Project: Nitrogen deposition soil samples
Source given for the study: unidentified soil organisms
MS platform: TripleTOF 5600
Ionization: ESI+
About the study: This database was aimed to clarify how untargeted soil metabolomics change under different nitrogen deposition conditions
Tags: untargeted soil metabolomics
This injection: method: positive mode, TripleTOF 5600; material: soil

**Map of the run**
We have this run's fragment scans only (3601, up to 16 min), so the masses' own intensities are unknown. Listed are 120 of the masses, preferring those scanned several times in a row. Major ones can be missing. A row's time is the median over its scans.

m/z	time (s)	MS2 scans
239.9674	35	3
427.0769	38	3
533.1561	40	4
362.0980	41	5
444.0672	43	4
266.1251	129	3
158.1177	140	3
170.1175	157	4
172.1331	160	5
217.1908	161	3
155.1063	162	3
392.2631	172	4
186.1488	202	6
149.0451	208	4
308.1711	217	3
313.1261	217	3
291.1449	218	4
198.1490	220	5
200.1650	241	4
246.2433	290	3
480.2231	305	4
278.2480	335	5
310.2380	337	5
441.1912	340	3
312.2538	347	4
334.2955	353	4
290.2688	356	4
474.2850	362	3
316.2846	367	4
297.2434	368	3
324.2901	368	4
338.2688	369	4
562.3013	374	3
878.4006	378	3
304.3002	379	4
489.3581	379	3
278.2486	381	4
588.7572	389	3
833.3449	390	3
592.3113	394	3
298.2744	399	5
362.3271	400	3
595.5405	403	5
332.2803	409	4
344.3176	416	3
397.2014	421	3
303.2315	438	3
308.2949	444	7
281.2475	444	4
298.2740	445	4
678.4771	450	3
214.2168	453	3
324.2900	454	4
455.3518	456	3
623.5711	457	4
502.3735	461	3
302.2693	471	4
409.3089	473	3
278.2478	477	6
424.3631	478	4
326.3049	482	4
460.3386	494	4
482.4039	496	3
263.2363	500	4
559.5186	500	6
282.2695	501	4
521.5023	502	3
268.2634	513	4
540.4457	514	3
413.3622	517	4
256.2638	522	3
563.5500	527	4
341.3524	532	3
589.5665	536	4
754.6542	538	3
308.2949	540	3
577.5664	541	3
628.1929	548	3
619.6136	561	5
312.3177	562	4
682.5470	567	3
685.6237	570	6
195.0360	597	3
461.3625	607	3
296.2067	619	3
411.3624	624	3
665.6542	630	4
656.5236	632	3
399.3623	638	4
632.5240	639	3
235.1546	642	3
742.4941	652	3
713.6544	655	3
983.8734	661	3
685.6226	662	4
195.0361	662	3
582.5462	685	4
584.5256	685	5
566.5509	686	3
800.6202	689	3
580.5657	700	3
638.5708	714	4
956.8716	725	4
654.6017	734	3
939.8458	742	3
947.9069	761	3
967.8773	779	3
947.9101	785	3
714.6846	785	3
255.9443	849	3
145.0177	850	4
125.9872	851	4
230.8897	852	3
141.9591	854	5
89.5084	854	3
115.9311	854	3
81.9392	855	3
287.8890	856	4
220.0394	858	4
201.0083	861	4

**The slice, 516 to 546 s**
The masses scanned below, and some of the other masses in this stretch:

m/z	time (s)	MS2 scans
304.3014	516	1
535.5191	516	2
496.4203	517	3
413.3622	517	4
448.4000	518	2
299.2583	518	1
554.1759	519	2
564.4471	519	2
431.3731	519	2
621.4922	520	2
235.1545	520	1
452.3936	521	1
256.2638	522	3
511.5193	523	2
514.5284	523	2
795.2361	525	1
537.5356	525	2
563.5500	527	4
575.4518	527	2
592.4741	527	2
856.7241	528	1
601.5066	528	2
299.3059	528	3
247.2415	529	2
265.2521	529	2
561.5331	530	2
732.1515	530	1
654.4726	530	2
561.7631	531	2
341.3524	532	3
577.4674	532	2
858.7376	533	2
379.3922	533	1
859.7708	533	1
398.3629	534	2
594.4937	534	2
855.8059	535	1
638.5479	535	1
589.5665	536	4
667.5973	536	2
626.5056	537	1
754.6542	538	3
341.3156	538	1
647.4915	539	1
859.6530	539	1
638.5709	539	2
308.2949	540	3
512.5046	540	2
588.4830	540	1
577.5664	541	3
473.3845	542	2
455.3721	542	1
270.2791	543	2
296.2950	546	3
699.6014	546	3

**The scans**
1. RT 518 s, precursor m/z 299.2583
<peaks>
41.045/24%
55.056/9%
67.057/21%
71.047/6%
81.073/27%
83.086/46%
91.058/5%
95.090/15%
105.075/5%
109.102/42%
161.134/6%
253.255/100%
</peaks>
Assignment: Ion C18H35O3+, likely [M+H]+ of C18H34O3; structure open. Estimated probability 0.90.
Peak assignments:
- 83.086 C6H11+
- 109.102 C8H13+
- 161.134 C12H17+
- 253.255 C17H33O+ (CH2O2 lost)

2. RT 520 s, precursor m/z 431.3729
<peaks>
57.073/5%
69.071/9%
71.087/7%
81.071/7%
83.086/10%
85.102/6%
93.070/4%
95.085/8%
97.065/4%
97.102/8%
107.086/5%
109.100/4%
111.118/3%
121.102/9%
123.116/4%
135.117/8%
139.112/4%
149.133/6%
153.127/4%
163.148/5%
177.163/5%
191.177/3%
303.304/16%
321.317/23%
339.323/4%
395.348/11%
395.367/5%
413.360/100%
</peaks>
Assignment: Composition C25H51O5+; not identified further. Estimated probability 1.00.
Peak assignments:
- 69.071 C5H9+
- 81.071 C6H9+
- 83.086 C6H11+
- 85.102 C6H13+
- 93.070 C7H9+
- 95.085 C7H11+
- 97.102 C7H13+
- 107.086 C8H11+
- 121.102 C9H13+
- 135.117 C10H15+
- 139.112 C9H15O+
- 149.133 C11H17+
- 163.148 C12H19+
- 177.163 C13H21+
- 303.304 C22H39+
- 321.317 C22H41O+
- 413.360 C25H49O4+ (H2O lost)

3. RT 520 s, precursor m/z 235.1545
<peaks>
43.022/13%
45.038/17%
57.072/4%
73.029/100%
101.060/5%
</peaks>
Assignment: Ion C11H23O5+, likely [M+H]+ of C11H22O5; structure open. Estimated probability 0.96. Class: Carboxylic acids and derivatives.
Candidates for C11H22O5 [M+H]+, with the chance of each:
- 2-[2-(2-butoxyethoxy)ethoxy]ethyl formate, CCCCOCCOCCOCCOC=O 20%
- none of these 80%
Peak assignments:
- 73.029 C3H5O2+
- 101.060 C5H9O2+

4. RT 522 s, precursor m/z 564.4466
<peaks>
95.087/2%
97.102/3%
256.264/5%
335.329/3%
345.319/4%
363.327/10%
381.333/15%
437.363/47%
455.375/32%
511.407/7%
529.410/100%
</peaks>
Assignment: Ion C30H62NO8+, likely [M+NH4]+ of C30H58O8; structure open. Estimated probability 1.00.
Candidates for C30H58O8 [M+NH4]+, with the chance of each:
- bis(2,3-dihydroxypropyl) tetracosanedioate, O=C(CCCCCCCCCCCCCCCCCCCCCCC(=O)OCC(O)CO)OCC(O)CO 49%
- O=C(CCCCCCCCCCCCCCCCCCCCCCC(=O)OC(CO)CO)OC(CO)CO (in silico) 3%
- none of these 48%
Peak assignments:
- 256.264 C16H34NO+
- 437.363 C27H49O4+
- 455.375 C27H51O5+
- 529.410 C30H57O7+ (H2O + NH3 lost)

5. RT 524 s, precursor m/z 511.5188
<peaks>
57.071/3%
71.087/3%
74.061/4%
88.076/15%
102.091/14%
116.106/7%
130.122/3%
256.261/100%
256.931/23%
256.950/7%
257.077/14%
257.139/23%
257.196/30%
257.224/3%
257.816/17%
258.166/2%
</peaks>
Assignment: Composition C32H67N2O2+; not identified further. Another ion of the same compound would help confirm this.

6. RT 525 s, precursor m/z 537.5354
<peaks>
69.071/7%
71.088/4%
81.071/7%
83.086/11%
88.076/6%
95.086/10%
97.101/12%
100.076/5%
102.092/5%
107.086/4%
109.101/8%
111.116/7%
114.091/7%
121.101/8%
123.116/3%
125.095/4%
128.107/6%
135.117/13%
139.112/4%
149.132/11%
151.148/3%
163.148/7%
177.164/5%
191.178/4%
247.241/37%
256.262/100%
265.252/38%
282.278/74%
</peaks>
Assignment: Composition C34H69N2O2+; not identified further. Estimated probability 0.96. Class: Fatty Acyls.
Peak assignments:
- 69.071 C5H9+
- 81.071 C6H9+
- 83.086 C6H11+
- 88.076 C4H10NO+
- 95.086 C7H11+
- 97.101 C7H13+
- 100.076 C5H10NO+
- 102.092 C5H12NO+
- 109.101 C8H13+
- 111.116 C8H15+
- 114.091 C6H12NO+
- 121.101 C9H13+
- 128.107 C7H14NO+
- 135.117 C10H15+
- 149.132 C11H17+
- 163.148 C12H19+
- 177.164 C13H21+
- 256.262 C16H34NO+
- 265.252 C18H33O+
- 282.278 C18H36NO+

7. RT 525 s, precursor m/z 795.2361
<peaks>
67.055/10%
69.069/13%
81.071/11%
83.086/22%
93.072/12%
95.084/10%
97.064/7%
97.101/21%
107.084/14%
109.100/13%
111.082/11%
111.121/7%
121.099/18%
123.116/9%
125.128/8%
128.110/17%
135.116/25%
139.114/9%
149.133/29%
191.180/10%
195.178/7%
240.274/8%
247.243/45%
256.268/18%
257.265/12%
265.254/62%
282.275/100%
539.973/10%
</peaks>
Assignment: By mass alone: 149.133 C11H17+, 111.082 C7H11O+, 97.101 C7H13+, 83.086 C6H11+, 81.071 C6H9+, 69.069 C5H9+, 67.055 C5H7+.

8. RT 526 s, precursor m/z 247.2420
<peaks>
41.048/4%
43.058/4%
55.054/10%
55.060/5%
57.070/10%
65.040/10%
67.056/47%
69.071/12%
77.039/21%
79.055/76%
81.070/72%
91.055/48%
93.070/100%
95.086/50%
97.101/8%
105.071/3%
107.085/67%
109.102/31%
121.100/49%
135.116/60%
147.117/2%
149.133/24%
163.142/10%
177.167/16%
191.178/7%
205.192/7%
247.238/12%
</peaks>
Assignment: Composition C18H31+; not identified further. Estimated probability 0.99.
Peak assignments:
- 55.054 C4H7+
- 57.070 C4H9+
- 65.040 C5H5+
- 67.056 C5H7+
- 69.071 C5H9+
- 77.039 C6H5+
- 79.055 C6H7+
- 81.070 C6H9+
- 91.055 C7H7+
- 93.070 C7H9+
- 95.086 C7H11+
- 97.101 C7H13+
- 107.085 C8H11+
- 109.102 C8H13+
- 135.116 C10H15+
- 149.133 C11H17+ (C7H14 lost)
- 191.178 C14H23+ (C4H8 lost)

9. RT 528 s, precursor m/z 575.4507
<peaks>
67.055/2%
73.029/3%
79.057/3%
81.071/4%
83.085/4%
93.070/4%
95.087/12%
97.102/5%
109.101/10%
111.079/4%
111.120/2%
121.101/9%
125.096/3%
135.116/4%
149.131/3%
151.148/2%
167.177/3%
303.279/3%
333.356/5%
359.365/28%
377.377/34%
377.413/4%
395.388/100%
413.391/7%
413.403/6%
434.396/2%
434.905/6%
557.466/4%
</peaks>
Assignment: Ion C32H63O8+, likely [M+H]+ of C32H62O8; structure open. Estimated probability 0.94. Class: Fatty Acyls.
Candidates for C32H62O8 [M+H]+, with the chance of each:
- 1-(O-Glucopyranosyl)-3-keto-25R-hexacosanol, CC(O)CCCCCCCCCCCCCCCCCCCCCC(=O)CCOC1OC(CO)C(O)C(O)C1O 32%
- none of these 68%
Peak assignments:
- 81.071 C6H9+
- 83.085 C6H11+
- 93.070 C7H9+
- 95.087 C7H11+
- 97.102 C7H13+
- 109.101 C8H13+
- 121.101 C9H13+
- 377.377 C26H49O+
- 377.413 C27H53+
- 395.388 C26H51O2+
- 413.403 C26H53O3+

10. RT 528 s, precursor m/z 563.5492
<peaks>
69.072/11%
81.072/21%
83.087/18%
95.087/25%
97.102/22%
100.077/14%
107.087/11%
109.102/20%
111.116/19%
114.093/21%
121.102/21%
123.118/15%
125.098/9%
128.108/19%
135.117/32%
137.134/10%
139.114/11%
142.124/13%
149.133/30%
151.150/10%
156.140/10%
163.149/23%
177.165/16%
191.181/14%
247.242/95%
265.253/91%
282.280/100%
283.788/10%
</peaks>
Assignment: Composition C36H71N2O2+; not identified further. Estimated probability 1.00.
Peak assignments:
- 81.072 C6H9+
- 83.087 C6H11+
- 95.087 C7H11+
- 97.102 C7H13+
- 100.077 C5H10NO+
- 107.087 C8H11+
- 109.102 C8H13+
- 111.116 C8H15+
- 114.093 C6H12NO+
- 121.102 C9H13+
- 123.118 C9H15+
- 125.098 C8H13O+
- 128.108 C7H14NO+
- 135.117 C10H15+
- 137.134 C10H17+
- 139.114 C9H15O+
- 142.124 C8H16NO+
- 149.133 C11H17+
- 151.150 C11H19+
- 156.140 C9H18NO+
- 163.149 C12H19+
- 177.165 C13H21+
- 191.181 C14H23+
- 247.242 C18H31+
- 265.253 C18H33O+
- 282.280 C18H36NO+

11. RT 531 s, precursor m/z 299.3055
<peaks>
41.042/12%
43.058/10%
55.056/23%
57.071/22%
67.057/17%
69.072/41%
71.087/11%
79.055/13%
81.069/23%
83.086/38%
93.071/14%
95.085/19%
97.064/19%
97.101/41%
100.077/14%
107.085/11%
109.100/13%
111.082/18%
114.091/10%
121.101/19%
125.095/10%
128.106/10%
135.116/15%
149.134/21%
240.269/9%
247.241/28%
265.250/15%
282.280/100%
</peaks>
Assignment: Ion C18H39N2O+, likely [M+H]+ of C18H38N2O; structure open. Estimated probability 0.92.
Peak assignments:
- 57.071 C4H9+
- 71.087 C5H11+
- 79.055 C6H7+
- 81.069 C6H9+
- 83.086 C6H11+
- 93.071 C7H9+
- 95.085 C7H11+
- 97.064 C6H9O+
- 97.101 C7H13+
- 100.077 C5H10NO+
- 107.085 C8H11+
- 109.100 C8H13+
- 111.082 C7H11O+
- 114.091 C6H12NO+
- 121.101 C9H13+
- 128.106 C7H14NO+
- 135.116 C10H15+
- 149.134 C11H17+
- 240.269 C16H34N+ (C2H5NO lost)
- 282.280 C18H36NO+ (NH3 lost)

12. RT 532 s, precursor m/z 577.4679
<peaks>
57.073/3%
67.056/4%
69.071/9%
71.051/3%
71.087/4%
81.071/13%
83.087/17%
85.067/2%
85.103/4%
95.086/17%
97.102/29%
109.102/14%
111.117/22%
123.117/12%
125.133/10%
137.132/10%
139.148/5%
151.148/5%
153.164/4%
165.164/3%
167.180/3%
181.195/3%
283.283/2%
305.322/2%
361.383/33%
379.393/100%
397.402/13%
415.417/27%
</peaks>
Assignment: [M+H]+ of C32H64O8; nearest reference CC(O)CCCCCCCCCCCCCCCCCCCCCC(O)CCOC1OC(CO)C(O)C(O)C1O, or a close isomer. Chain isomers are possible.
Peak assignments:
- 95.086 C7H11+
- 97.102 C7H13+
- 109.102 C8H13+
- 111.117 C8H15+
- 123.117 C9H15+
- 125.133 C9H17+
- 137.132 C10H17+
- 139.148 C10H19+
- 151.148 C11H19+
- 153.164 C11H21+
- 165.164 C12H21+
- 167.180 C12H23+
- 181.195 C13H25+
- 305.322 C22H41+
- 379.393 C26H51O+
- 415.417 C26H55O3+

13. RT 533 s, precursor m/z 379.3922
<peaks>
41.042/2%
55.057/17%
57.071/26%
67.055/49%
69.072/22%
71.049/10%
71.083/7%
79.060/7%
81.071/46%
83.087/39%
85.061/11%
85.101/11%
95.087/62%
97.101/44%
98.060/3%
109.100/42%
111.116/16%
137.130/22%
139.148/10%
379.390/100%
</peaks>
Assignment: Ranked ion formulas (unconfirmed): C26H51O+, score 0.84. Under C26H51O+: assigned ions: 139.148 C10H19+, 111.116 C8H15+, 109.100 C8H13+, 97.101 C7H13+, 95.087 C7H11+, 85.101 C6H13+, 83.087 C6H11+, 81.071 C6H9+, 71.049 C4H7O+, 67.055 C5H7+, 57.071 C4H9+.

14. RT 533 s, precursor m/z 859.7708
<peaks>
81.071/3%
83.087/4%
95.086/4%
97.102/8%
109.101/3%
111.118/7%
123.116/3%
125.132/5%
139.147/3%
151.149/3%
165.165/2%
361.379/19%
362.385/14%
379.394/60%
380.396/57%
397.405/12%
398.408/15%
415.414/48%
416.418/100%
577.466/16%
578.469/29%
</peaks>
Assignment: By mass alone: 111.118 C8H15+, 97.102 C7H13+.

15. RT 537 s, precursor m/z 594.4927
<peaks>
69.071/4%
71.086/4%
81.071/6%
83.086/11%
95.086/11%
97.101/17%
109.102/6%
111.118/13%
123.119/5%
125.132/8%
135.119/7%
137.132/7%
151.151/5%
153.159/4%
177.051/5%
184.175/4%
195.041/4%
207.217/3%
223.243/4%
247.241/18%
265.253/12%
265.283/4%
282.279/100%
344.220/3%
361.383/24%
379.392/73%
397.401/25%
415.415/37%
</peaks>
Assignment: Appears at about the same time as scan 12, and the two masses fit one molecule, C32H64O8, as [M+H]+ there and [M+NH4]+ here. That would make the ion C32H68NO8+.
Peak assignments:
- 69.071 C5H9+
- 81.071 C6H9+
- 83.086 C6H11+
- 95.086 C7H11+
- 97.101 C7H13+
- 109.102 C8H13+
- 111.118 C8H15+
- 125.132 C9H17+
- 137.132 C10H17+
- 223.243 C16H31+
- 247.241 C18H31+
- 265.253 C18H33O+
- 282.279 C18H36NO+
- 397.401 C26H53O2+
- 415.415 C26H55O3+

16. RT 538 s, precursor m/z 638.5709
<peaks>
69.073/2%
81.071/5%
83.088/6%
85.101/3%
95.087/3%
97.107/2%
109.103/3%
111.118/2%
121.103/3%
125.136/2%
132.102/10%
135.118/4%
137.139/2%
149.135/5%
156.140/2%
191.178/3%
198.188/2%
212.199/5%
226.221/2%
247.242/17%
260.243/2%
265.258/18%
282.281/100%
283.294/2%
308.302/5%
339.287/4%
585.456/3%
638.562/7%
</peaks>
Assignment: Composition C39H76NO5+; not identified further. Estimated probability 0.99. Class: Glycerolipids.
Peak assignments:
- 81.071 C6H9+
- 132.102 C6H14NO2+
- 135.118 C10H15+
- 247.242 C18H31+
- 282.281 C18H36NO+

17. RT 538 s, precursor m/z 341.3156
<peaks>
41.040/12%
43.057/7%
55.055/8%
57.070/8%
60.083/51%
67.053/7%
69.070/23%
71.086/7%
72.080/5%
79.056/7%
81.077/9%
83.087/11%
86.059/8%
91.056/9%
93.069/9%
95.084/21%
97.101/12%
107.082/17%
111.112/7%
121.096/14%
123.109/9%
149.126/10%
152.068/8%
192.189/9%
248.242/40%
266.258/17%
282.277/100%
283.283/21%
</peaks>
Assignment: By mass alone: 121.096 C4H13N2O2+, 97.101 C7H13+, 91.056 C7H7+, 86.059 C4H8NO+, 83.087 C6H11+, 79.056 C6H7+, 72.080 C4H10N+, 71.086 C5H11+, 69.070 C5H9+, 57.070 C4H9+, 55.055 C4H7+, 41.040 C3H5+.

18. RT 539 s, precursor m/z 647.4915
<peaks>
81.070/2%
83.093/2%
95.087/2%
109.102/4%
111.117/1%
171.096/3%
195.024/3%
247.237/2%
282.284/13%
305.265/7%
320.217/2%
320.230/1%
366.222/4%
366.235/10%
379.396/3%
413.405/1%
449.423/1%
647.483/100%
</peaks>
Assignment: By mass alone: 111.117 C8H15+, 109.102 C8H13+, 95.087 C7H11+, 81.070 C6H9+.

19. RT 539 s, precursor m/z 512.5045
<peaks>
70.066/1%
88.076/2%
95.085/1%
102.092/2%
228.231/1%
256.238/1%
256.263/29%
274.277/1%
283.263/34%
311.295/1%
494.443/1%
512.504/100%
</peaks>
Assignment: Composition C32H66NO3+; not identified further. Estimated probability 0.99.
Peak assignments:
- 88.076 C4H10NO+
- 102.092 C5H12NO+
- 256.263 C16H34NO+
- 274.277 C16H36NO2+
- 283.263 C18H35O2+
- 512.504 C32H66NO3+ (precursor)

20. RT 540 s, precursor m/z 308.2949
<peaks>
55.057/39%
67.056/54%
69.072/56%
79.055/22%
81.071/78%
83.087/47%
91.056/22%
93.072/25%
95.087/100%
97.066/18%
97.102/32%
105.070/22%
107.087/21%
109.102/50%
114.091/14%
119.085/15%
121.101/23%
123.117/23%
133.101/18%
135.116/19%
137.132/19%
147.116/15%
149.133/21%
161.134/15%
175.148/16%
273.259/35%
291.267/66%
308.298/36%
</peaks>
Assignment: Composition C20H38NO+; not identified further. Estimated probability 1.00.
Peak assignments:
- 79.055 C6H7+
- 81.071 C6H9+
- 83.087 C6H11+
- 91.056 C7H7+
- 95.087 C7H11+
- 97.066 C6H9O+
- 97.102 C7H13+
- 105.070 C8H9+
- 107.087 C8H11+
- 109.102 C8H13+
- 114.091 C6H12NO+
- 119.085 C9H11+
- 121.101 C9H13+
- 123.117 C9H15+
- 133.101 C10H13+
- 135.116 C10H15+
- 137.132 C10H17+
- 147.116 C11H15+
- 149.133 C11H17+
- 161.134 C12H17+
- 273.259 C20H33+ (H2O + NH3 lost)
- 291.267 C20H35O+ (NH3 lost)
- 308.298 C20H38NO+ (precursor)

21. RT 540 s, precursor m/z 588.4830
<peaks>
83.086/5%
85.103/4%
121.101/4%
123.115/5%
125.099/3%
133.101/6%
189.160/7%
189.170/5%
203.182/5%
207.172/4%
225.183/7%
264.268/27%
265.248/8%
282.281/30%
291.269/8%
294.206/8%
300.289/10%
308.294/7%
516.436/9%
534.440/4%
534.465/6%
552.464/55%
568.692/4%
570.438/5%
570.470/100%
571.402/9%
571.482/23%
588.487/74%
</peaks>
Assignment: Ion C33H66NO7+, likely [M+H]+ of C33H65NO7; structure open. Estimated probability 0.94.
Peak assignments:
- 83.086 C6H11+
- 85.103 C6H13+
- 121.101 C9H13+
- 133.101 C10H13+
- 203.182 C15H23+
- 264.268 C18H34N+
- 282.281 C18H36NO+
- 291.269 C20H35O+
- 294.206 C17H28NO3+
- 300.289 C18H38NO2+
- 308.294 C20H38NO+
- 552.464 C33H62NO5+ (2 H2O lost)
- 570.470 C33H64NO6+ (H2O lost)
- 588.487 C33H66NO7+ (precursor)

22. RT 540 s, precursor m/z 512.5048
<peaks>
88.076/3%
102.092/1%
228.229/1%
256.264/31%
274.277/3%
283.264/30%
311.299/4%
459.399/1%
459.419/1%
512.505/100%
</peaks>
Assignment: Composition C32H66NO3+; not identified further. Estimated probability 0.99.
Peak assignments:
- 88.076 C4H10NO+
- 102.092 C5H12NO+
- 256.264 C16H34NO+
- 274.277 C16H36NO2+
- 283.264 C18H35O2+
- 512.505 C32H66NO3+ (precursor)

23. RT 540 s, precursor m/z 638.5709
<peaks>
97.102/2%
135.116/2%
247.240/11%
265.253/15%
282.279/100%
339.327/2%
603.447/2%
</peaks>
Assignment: Composition C39H76NO5+; not identified further. Estimated probability 0.99. Class: Glycerolipids.
Peak assignments:
- 265.253 C18H33O+
- 282.279 C18H36NO+

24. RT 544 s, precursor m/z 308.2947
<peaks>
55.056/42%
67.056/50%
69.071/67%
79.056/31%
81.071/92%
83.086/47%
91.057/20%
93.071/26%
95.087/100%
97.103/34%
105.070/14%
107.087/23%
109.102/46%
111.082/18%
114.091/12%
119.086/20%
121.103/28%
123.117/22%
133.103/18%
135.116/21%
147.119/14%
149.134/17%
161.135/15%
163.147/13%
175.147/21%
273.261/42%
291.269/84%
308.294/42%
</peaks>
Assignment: Composition C20H38NO+; not identified further. Estimated probability 1.00.
Peak assignments:
- 67.056 C5H7+
- 69.071 C5H9+
- 79.056 C6H7+
- 81.071 C6H9+
- 83.086 C6H11+
- 93.071 C7H9+
- 95.087 C7H11+
- 97.103 C7H13+
- 105.070 C8H9+
- 107.087 C8H11+
- 109.102 C8H13+
- 111.082 C7H11O+
- 114.091 C6H12NO+
- 119.086 C9H11+
- 121.103 C9H13+
- 123.117 C9H15+
- 133.103 C10H13+
- 135.116 C10H15+
- 149.134 C11H17+
- 163.147 C12H19+
- 291.269 C20H35O+ (NH3 lost)
- 308.294 C20H38NO+ (precursor)

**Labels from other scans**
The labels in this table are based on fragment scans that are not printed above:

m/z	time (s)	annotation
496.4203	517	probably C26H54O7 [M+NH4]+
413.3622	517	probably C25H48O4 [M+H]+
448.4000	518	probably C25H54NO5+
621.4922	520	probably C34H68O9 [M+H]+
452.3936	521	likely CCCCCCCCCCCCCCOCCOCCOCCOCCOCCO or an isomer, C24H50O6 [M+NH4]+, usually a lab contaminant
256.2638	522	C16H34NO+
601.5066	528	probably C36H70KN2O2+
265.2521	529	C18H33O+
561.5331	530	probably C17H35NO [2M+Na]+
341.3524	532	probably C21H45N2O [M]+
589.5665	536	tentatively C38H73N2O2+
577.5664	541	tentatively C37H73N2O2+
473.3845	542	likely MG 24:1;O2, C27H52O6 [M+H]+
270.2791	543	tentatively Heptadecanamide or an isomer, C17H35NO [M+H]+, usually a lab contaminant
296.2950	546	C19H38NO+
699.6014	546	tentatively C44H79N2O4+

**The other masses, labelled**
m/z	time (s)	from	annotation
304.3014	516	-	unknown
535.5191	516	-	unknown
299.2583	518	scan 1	probably C18H34O3 [M+H]+
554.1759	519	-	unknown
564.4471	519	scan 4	probably C30H58O8 [M+NH4]+
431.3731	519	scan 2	C25H51O5+
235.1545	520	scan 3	probably C11H22O5 [M+H]+
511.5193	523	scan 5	probably C32H67N2O2+
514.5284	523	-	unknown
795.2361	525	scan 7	unknown
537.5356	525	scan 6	C34H69N2O2+
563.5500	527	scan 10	C36H71N2O2+
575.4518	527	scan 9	probably C32H62O8 [M+H]+
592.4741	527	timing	probably [M+NH4]+ of the molecule that gives 575.4518 (C32H62O8)
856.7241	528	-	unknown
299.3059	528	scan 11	probably C18H38N2O [M+H]+
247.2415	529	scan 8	C18H31+
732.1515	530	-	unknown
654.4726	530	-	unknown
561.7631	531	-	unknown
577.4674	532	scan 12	tentatively CC(O)CCCCCCCCCCCCCCCCCCCCCC(O)CCOC1OC(CO)C(O)C(O)C1O or an isomer, C32H64O8 [M+H]+
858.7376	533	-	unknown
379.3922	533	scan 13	unknown
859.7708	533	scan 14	unknown
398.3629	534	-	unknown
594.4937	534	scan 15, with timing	probably [M+NH4]+ of the molecule that gives 577.4674 (C32H64O8)
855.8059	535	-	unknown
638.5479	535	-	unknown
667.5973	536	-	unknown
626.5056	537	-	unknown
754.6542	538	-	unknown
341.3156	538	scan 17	unknown
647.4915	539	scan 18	unknown
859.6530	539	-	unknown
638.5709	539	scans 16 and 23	C39H76NO5+
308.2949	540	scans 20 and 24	C20H38NO+
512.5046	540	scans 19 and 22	C32H66NO3+
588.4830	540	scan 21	probably C33H65NO7 [M+H]+
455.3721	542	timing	probably [M+H-H2O]+ of the molecule that gives 473.3845 (likely MG 24:1;O2)

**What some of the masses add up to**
- At 527 s, 2 masses probably come from one molecule, C32H62O8: 575.4518 [M+H]+ and 592.4741 [M+NH4]+.
- At 532 s, 2 masses probably come from one molecule, tentatively CC(O)CCCCCCCCCCCCCCCCCCCCCC(O)CCOC1OC(CO)C(O)C(O)C1O or an isomer (C32H64O8): 577.4674 [M+H]+ and 594.4937 [M+NH4]+.
- At 542 s, 2 masses probably come from one molecule, likely MG 24:1;O2 (C27H52O6): 473.3845 [M+H]+ and 455.3721 [M+H-H2O]+.